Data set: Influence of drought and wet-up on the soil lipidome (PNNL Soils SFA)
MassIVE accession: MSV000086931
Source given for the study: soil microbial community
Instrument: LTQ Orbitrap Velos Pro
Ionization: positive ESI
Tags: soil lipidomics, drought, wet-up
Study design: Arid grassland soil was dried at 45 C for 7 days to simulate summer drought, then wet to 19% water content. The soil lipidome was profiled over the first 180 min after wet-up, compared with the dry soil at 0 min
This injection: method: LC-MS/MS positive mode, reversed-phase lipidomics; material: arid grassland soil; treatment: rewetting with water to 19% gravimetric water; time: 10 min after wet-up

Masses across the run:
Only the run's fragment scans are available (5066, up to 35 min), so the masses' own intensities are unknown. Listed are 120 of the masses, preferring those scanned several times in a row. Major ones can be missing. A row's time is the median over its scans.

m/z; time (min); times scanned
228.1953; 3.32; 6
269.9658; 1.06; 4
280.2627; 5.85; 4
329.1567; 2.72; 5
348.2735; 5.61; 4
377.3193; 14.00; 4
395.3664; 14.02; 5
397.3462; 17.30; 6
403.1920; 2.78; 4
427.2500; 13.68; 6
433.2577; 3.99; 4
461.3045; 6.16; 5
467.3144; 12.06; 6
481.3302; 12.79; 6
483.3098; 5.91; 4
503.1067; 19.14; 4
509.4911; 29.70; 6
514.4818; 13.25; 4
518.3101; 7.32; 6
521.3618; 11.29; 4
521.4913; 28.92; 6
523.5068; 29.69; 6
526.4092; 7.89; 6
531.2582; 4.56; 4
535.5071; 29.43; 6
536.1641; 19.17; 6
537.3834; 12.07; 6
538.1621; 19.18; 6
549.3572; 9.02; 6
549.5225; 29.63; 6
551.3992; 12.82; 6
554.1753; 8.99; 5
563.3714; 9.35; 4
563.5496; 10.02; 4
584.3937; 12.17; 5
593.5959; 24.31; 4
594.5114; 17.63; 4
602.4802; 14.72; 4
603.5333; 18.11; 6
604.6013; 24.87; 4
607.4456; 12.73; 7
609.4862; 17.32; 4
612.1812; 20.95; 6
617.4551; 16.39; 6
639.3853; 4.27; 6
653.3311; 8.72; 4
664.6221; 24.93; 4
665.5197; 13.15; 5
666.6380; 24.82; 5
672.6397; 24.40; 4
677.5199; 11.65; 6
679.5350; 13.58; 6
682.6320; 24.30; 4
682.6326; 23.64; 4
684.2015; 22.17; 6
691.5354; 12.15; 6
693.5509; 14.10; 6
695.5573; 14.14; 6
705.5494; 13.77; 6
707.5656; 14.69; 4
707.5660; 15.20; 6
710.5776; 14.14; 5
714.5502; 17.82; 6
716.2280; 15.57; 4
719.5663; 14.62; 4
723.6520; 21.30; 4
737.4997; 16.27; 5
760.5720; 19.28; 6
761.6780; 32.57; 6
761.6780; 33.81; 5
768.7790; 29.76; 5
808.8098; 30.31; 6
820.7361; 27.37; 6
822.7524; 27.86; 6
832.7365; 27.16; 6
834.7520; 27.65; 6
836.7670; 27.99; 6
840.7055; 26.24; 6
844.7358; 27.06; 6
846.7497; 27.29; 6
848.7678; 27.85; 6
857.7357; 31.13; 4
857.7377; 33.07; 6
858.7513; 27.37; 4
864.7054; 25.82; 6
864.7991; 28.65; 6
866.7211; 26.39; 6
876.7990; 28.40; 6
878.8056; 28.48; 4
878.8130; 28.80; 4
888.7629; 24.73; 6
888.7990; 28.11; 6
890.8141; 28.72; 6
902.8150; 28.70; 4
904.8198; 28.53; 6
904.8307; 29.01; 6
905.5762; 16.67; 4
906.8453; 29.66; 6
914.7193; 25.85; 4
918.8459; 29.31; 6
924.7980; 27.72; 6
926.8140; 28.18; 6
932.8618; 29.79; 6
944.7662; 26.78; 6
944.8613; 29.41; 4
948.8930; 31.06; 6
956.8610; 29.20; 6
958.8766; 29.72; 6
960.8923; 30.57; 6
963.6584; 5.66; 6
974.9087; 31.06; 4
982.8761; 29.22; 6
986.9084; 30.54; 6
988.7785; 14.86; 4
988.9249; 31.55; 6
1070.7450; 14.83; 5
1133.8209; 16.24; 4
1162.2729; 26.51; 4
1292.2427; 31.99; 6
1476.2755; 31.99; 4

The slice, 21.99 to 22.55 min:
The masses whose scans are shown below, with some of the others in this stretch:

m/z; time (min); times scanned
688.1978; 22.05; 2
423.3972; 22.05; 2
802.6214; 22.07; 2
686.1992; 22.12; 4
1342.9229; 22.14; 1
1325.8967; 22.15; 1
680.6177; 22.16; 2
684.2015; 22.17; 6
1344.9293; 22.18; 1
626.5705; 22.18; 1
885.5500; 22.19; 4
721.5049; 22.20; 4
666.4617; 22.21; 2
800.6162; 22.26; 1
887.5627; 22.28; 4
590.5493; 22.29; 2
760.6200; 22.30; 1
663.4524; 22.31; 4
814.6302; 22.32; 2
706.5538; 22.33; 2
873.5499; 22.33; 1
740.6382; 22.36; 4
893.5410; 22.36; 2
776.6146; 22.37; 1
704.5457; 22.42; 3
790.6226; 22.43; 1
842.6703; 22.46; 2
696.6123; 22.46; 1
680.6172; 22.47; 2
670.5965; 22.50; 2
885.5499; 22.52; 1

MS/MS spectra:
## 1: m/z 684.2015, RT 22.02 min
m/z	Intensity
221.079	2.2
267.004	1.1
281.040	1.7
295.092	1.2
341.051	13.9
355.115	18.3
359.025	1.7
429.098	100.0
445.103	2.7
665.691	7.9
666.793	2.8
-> Reads as siloxane background ion. A better scan would help confirm this.

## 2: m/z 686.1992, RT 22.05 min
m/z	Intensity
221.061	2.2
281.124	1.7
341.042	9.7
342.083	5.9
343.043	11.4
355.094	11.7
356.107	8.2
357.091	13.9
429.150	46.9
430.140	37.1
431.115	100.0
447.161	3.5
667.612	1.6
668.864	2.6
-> Reads as siloxane background ion. A better scan would help confirm this.

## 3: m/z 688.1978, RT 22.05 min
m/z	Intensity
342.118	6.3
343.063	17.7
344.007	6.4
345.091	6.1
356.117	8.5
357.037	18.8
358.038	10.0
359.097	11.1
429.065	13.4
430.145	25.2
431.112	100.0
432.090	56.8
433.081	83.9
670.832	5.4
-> Tentative formulas, best first: C29H39NO16P+, score 0.15.

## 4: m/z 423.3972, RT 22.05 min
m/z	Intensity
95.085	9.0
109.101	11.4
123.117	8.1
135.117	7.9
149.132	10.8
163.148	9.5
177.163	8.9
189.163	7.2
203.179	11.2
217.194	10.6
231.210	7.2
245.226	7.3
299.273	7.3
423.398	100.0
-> Ion formula probably C31H51+.
Peak formulas, by exact mass:
  m/z 423.398 C31H51+ precursor
  m/z 299.273 C22H35+
  m/z 245.226 C18H29+
  m/z 231.210 C17H27+
  m/z 217.194 C16H25+
  m/z 203.179 C15H23+
  m/z 189.163 C14H21+
  m/z 177.163 C13H21+
  m/z 163.148 C12H19+
  m/z 149.132 C11H17+
  m/z 135.117 C10H15+
  m/z 123.117 C9H15+
  m/z 109.101 C8H13+
  m/z 95.085 C7H11+

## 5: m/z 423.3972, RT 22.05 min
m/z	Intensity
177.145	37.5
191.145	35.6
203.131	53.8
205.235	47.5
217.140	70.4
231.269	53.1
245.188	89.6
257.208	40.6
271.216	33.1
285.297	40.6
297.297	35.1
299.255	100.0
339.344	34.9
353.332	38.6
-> Ion formula probably C31H51+. A better scan would help confirm this. Some main peaks are unassigned, so the spectrum may be mixed.

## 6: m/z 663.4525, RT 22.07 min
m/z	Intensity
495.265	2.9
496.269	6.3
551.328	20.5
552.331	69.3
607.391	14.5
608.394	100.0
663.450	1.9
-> C42H64O4P+; most likely C42H63O4P as [M+H]+. No structure assigned.

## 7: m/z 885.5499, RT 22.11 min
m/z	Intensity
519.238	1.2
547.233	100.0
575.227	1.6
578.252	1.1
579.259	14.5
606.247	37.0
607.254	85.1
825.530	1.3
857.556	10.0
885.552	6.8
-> Tentatively Pheophytin-b, C=Cc1c(C)c2cc3nc(c4c5[nH]c(cc6nc(cc1[nH]2)C(C=O)=C6CC)c(C)c5C(=O)C4C(=O)OC)C(CCC(=O)OCC=C(C)CCCC(C)CCCC(C)CCCC(C)C)C3C or a related isomer (C55H72N4O6, [M+H]+).
Peak formulas, by exact mass:
  m/z 885.552 C55H73N4O6+ precursor
  m/z 857.556 C54H73N4O5+
  m/z 607.254 C35H35N4O6+
  m/z 606.247 C35H34N4O6+•
  m/z 579.259 C34H35N4O5+
  m/z 547.233 C33H31N4O4+

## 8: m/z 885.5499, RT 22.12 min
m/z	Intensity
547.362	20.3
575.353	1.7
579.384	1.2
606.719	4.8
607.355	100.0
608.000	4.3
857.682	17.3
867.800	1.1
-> Tentatively Pheophytin-b, C=Cc1c(C)c2cc3nc(c4c5[nH]c(cc6nc(cc1[nH]2)C(C=O)=C6CC)c(C)c5C(=O)C4C(=O)OC)C(CCC(=O)OCC=C(C)CCCC(C)CCCC(C)CCCC(C)C)C3C or a related isomer (C55H72N4O6, [M+H]+). Class: Tetrapyrroles and derivatives. A better scan would help confirm this.
Peak formulas, by exact mass:
  m/z 607.355 C44H47O2+
  m/z 547.362 C33H47N4O3+

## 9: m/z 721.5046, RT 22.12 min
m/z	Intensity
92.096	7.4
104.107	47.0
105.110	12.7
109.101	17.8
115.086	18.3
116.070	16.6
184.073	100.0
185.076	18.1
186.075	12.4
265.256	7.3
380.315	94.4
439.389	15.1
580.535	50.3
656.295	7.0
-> By mass alone: 116.070 C5H10NO2+, 115.086 C5H11N2O+, 109.101 C8H13+, 104.107 C5H14NO+. Commonly read as 104.107 (choline), though other structures fit.

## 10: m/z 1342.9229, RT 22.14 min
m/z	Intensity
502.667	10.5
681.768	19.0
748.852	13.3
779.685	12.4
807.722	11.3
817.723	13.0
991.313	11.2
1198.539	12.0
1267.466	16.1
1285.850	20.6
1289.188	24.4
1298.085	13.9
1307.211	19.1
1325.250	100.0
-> Ion formula probably C84H130NO8P2+. Another ion of the same compound would help confirm this. Some main peaks are unassigned, so the spectrum may be mixed.

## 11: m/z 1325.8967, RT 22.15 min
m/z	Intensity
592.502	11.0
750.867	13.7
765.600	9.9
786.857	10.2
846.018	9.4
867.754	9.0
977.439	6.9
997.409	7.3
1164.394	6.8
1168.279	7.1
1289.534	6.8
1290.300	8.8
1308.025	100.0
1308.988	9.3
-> Ion formula probably C84H127O8P2+. Another ion of the same compound would help confirm this.

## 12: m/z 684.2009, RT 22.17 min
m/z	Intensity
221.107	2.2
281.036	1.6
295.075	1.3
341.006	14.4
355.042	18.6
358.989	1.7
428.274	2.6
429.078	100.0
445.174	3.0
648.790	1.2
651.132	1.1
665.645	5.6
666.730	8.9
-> Reads as siloxane background ion. A better scan would help confirm this.

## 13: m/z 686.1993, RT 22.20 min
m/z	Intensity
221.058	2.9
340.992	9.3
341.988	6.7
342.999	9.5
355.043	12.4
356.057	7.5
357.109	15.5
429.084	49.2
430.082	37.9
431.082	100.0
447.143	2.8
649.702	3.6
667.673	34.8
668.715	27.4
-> Reads as siloxane background ion. A better scan would help confirm this.

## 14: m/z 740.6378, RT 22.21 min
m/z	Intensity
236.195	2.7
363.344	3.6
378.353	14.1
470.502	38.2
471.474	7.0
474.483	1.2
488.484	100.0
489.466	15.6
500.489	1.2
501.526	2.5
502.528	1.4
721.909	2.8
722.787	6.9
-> The ion is C44H86NO7+. A better scan would help confirm this.

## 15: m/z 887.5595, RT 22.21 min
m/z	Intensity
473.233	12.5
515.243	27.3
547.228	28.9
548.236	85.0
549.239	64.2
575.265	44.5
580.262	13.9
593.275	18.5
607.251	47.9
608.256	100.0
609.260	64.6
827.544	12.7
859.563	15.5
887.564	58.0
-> Ion formula probably C55H73N4O6+. The selected precursor is its M+2 isotope peak.

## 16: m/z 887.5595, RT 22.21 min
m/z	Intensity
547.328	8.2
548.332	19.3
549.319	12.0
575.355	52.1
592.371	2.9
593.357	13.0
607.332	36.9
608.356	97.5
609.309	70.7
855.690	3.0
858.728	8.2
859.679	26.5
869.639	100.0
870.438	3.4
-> Ion formula probably C55H73N4O6+. The selected precursor is its M+2 isotope peak.

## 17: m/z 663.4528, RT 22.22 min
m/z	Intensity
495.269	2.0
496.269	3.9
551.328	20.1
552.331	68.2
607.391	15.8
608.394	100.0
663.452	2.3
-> C42H64O4P+; most likely C42H63O4P as [M+H]+. No structure assigned.

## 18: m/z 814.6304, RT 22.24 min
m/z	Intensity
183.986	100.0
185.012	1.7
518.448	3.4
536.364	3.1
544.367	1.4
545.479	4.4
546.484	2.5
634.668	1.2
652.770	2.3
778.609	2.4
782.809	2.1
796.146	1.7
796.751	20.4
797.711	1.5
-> Ion formula probably C46H89NO8P+. A better scan would help confirm this. Some main peaks are unassigned, so the spectrum may be mixed.

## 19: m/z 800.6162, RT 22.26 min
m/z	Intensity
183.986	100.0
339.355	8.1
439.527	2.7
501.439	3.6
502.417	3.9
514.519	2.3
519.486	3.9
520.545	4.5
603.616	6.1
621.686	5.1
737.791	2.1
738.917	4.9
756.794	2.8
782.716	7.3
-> Ion formula probably C45H87NO8P+. A better scan would help confirm this.

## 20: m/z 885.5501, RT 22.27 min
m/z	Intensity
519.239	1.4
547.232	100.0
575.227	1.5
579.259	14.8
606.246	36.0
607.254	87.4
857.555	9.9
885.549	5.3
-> Tentatively Pheophytin-b, C=Cc1c(C)c2cc3nc(c4c5[nH]c(cc6nc(cc1[nH]2)C(C=O)=C6CC)c(C)c5C(=O)C4C(=O)OC)C(CCC(=O)OCC=C(C)CCCC(C)CCCC(C)CCCC(C)C)C3C or a related isomer (C55H72N4O6, [M+H]+). Class: Tetrapyrroles and derivatives.
Peak formulas, by exact mass:
  m/z 885.549 C55H73N4O6+ precursor
  m/z 857.555 C54H73N4O5+
  m/z 607.254 C35H35N4O6+
  m/z 606.246 C35H34N4O6+•
  m/z 579.259 C34H35N4O5+
  m/z 547.232 C33H31N4O4+

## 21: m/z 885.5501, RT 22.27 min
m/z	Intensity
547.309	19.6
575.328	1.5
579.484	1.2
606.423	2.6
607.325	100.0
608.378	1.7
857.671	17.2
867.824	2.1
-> Ion formula probably C55H73N4O6+. A better scan would help confirm this.
Ranked candidates for C55H72N4O6 [M+H]+:
  Pheophytin-b, C=Cc1c(C)c2cc3nc(c4c5[nH]c(cc6nc(cc1[nH]2)C(C=O)=C6CC)c(C)c5C(=O)C4C(=O)OC)C(CCC(=O)OCC=C(C)CCCC(C)CCCC(C)CCCC(C)C)C3C 11%
  C=Cc1c(C=O)c2cc3nc(c4c5[nH]c(cc6nc(cc1[nH]2)C(C)=C6CC)c(C)c5C(O)=C4C(=O)OC)C(CCC(=O)OCC=C(C)CCCC(C)CCCC(C)CCCC(C)C)C3C 5%
  C=CC1=C(C)c2cc3[nH]c(c4c5nc(cc6[nH]c(cc1n2)c(C=O)c6CC)C(C)=C5C(=O)C4C(=O)OC)C(CCC(=O)OCC=C(C)CCCC(C)CCCC(C)CCCC(C)C)C3C 5%
  C=CC1=C(C)c2cc3[nH]c(c4c5[nH]c(cc6nc(cc1n2)C(C=O)=C6CC)c(C)c5C(O)=C4C(=O)OC)C(CCC(=O)OCC=C(C)CCCC(C)CCCC(C)CCCC(C)C)C3C 3%
  CCC1=C(C)c2cc3[nH]c(cc4nc(c5c6[nH]c(cc1n2)c(C)c6C(O)=C5C(=O)OC)C(CCC(=O)OCC=C(C)CCCC(C)CCCC(C)CCCC(C)C)=C4C)c(C)c3C(C)=O 3%
  not listed 73%
Peak formulas, by exact mass:
  m/z 607.325 C37H43N4O4+
  m/z 547.309 C40H39N2+

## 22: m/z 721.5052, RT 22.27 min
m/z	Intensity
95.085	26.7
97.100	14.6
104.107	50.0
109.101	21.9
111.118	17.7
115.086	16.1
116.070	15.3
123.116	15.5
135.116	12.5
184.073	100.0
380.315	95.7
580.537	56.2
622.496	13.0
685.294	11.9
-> By mass alone: 135.116 C10H15+, 123.116 C9H15+, 116.070 C5H10NO2+, 115.086 C5H11N2O+, 109.101 C8H13+, 104.107 C5H14NO+, 97.100 C7H13+, 95.085 C7H11+. Commonly read as 104.107 (choline), though other structures fit.

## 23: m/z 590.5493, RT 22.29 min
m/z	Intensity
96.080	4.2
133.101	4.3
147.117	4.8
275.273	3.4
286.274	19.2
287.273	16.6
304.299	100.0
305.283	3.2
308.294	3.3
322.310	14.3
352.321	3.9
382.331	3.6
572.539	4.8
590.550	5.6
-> Probably Cer 38:3;O2, C38H71NO3, as [M+H]+.
Peak formulas, by exact mass:
  m/z 590.550 C38H72NO3+ precursor
  m/z 572.539 C38H70NO2+
  m/z 322.310 C21H40NO+
  m/z 304.299 C21H38N+
  m/z 287.273 C21H35+
  m/z 286.274 C17H36NO2+
  m/z 147.117 C11H15+
  m/z 133.101 C10H13+
  m/z 96.080 C6H10N+

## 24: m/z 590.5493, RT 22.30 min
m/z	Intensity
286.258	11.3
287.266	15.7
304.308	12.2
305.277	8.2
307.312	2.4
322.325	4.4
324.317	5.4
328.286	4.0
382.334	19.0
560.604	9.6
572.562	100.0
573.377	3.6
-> The ion is C38H72NO3+. A better scan would help confirm this. Some main peaks are unassigned, so the spectrum may be mixed.

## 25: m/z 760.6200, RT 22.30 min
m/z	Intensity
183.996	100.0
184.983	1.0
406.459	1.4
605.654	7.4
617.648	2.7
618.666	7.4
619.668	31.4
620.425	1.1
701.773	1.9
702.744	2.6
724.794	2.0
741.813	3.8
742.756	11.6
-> Ion formula probably C43H87NO7P+. A better scan would help confirm this.

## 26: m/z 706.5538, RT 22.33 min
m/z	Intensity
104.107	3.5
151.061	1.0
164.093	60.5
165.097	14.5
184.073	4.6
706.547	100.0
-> By mass alone: 164.093 C7H10N5+, 104.107 C5H14NO+.

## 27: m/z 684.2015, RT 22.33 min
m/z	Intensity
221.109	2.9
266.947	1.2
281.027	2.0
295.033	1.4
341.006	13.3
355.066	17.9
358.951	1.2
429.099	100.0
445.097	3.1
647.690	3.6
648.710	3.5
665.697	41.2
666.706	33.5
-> Reads as siloxane background ion. A better scan would help confirm this.

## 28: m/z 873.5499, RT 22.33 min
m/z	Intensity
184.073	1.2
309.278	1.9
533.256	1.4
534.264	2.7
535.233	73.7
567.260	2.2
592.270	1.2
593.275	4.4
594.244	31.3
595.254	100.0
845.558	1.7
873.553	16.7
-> C54H73N4O6+; most likely C54H72N4O6 as [M+H]+. No structure assigned.
Peak formulas, by exact mass:
  m/z 873.553 C54H73N4O6+ precursor
  m/z 595.254 C34H35N4O6+
  m/z 594.244 C34H34N4O6+•
  m/z 593.275 C35H37N4O5+
  m/z 535.233 C32H31N4O4+

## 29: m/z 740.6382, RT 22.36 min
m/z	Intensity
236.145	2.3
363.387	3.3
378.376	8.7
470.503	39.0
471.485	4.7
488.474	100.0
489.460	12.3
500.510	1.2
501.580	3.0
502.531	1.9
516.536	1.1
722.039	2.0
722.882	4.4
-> The ion is C44H86NO7+. A better scan would help confirm this.

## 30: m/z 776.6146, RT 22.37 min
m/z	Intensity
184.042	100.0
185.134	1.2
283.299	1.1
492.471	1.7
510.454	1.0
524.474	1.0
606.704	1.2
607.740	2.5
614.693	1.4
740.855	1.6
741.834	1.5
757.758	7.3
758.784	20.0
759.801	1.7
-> Ion formula probably C43H87NO8P+.

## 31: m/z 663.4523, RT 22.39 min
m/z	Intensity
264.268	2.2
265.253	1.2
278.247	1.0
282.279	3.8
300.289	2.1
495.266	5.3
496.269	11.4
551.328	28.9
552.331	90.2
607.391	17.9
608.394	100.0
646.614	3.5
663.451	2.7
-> C42H64O4P+; most likely C42H63O4P as [M+H]+. No structure assigned.

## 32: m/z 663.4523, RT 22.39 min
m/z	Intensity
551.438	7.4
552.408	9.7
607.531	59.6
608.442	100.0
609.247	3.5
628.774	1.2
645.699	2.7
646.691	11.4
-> Ion formula probably C42H64O4P+. A better scan would help confirm this. Some main peaks are unassigned, so the spectrum may be mixed.

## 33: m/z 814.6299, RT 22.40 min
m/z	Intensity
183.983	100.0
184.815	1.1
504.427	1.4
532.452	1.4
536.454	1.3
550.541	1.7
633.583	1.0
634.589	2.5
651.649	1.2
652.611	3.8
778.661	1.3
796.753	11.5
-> Ion formula probably C46H89NO8P+. Some main peaks are unassigned, so the spectrum may be mixed.

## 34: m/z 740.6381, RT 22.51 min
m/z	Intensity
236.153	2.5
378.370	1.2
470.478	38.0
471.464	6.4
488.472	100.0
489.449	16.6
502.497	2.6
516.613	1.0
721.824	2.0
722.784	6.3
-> The ion is C44H86NO7+. A better scan would help confirm this.

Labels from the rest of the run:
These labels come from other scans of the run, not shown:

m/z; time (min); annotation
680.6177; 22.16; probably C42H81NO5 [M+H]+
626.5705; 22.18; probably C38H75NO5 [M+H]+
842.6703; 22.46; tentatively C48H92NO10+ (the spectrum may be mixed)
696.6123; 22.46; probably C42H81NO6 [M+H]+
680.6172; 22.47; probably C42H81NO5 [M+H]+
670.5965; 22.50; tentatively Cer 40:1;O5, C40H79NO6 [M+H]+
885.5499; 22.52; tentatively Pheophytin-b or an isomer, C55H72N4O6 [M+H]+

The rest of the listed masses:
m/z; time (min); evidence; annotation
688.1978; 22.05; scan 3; unknown
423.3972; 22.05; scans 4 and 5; tentatively C31H51+
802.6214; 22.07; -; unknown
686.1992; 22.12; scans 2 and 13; probably a siloxane background ion
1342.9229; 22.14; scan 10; tentatively C84H130NO8P2+ (the spectrum may be mixed)
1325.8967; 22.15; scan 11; tentatively C84H127O8P2+
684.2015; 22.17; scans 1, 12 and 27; probably a siloxane background ion
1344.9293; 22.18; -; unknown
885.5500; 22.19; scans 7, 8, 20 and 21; tentatively Pheophytin-b or an isomer, C55H72N4O6 [M+H]+
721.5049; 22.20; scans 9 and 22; unknown
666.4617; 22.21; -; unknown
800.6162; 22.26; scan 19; tentatively C45H87NO8P+
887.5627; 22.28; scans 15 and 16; perhaps an isotope peak of C55H73N4O6+
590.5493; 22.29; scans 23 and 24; likely Cer 38:3;O2, C38H71NO3 [M+H]+
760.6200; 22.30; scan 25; tentatively C43H87NO7P+
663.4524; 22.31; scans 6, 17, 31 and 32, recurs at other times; probably C42H63O4P [M+H]+ (perhaps background, or a peak's tail)
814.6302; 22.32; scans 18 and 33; tentatively C46H89NO8P+ (the spectrum may be mixed)
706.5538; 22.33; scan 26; unknown
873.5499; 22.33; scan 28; probably C54H72N4O6 [M+H]+
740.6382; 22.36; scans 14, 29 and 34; probably C44H86NO7+
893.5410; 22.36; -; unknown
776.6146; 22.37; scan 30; tentatively C43H87NO8P+
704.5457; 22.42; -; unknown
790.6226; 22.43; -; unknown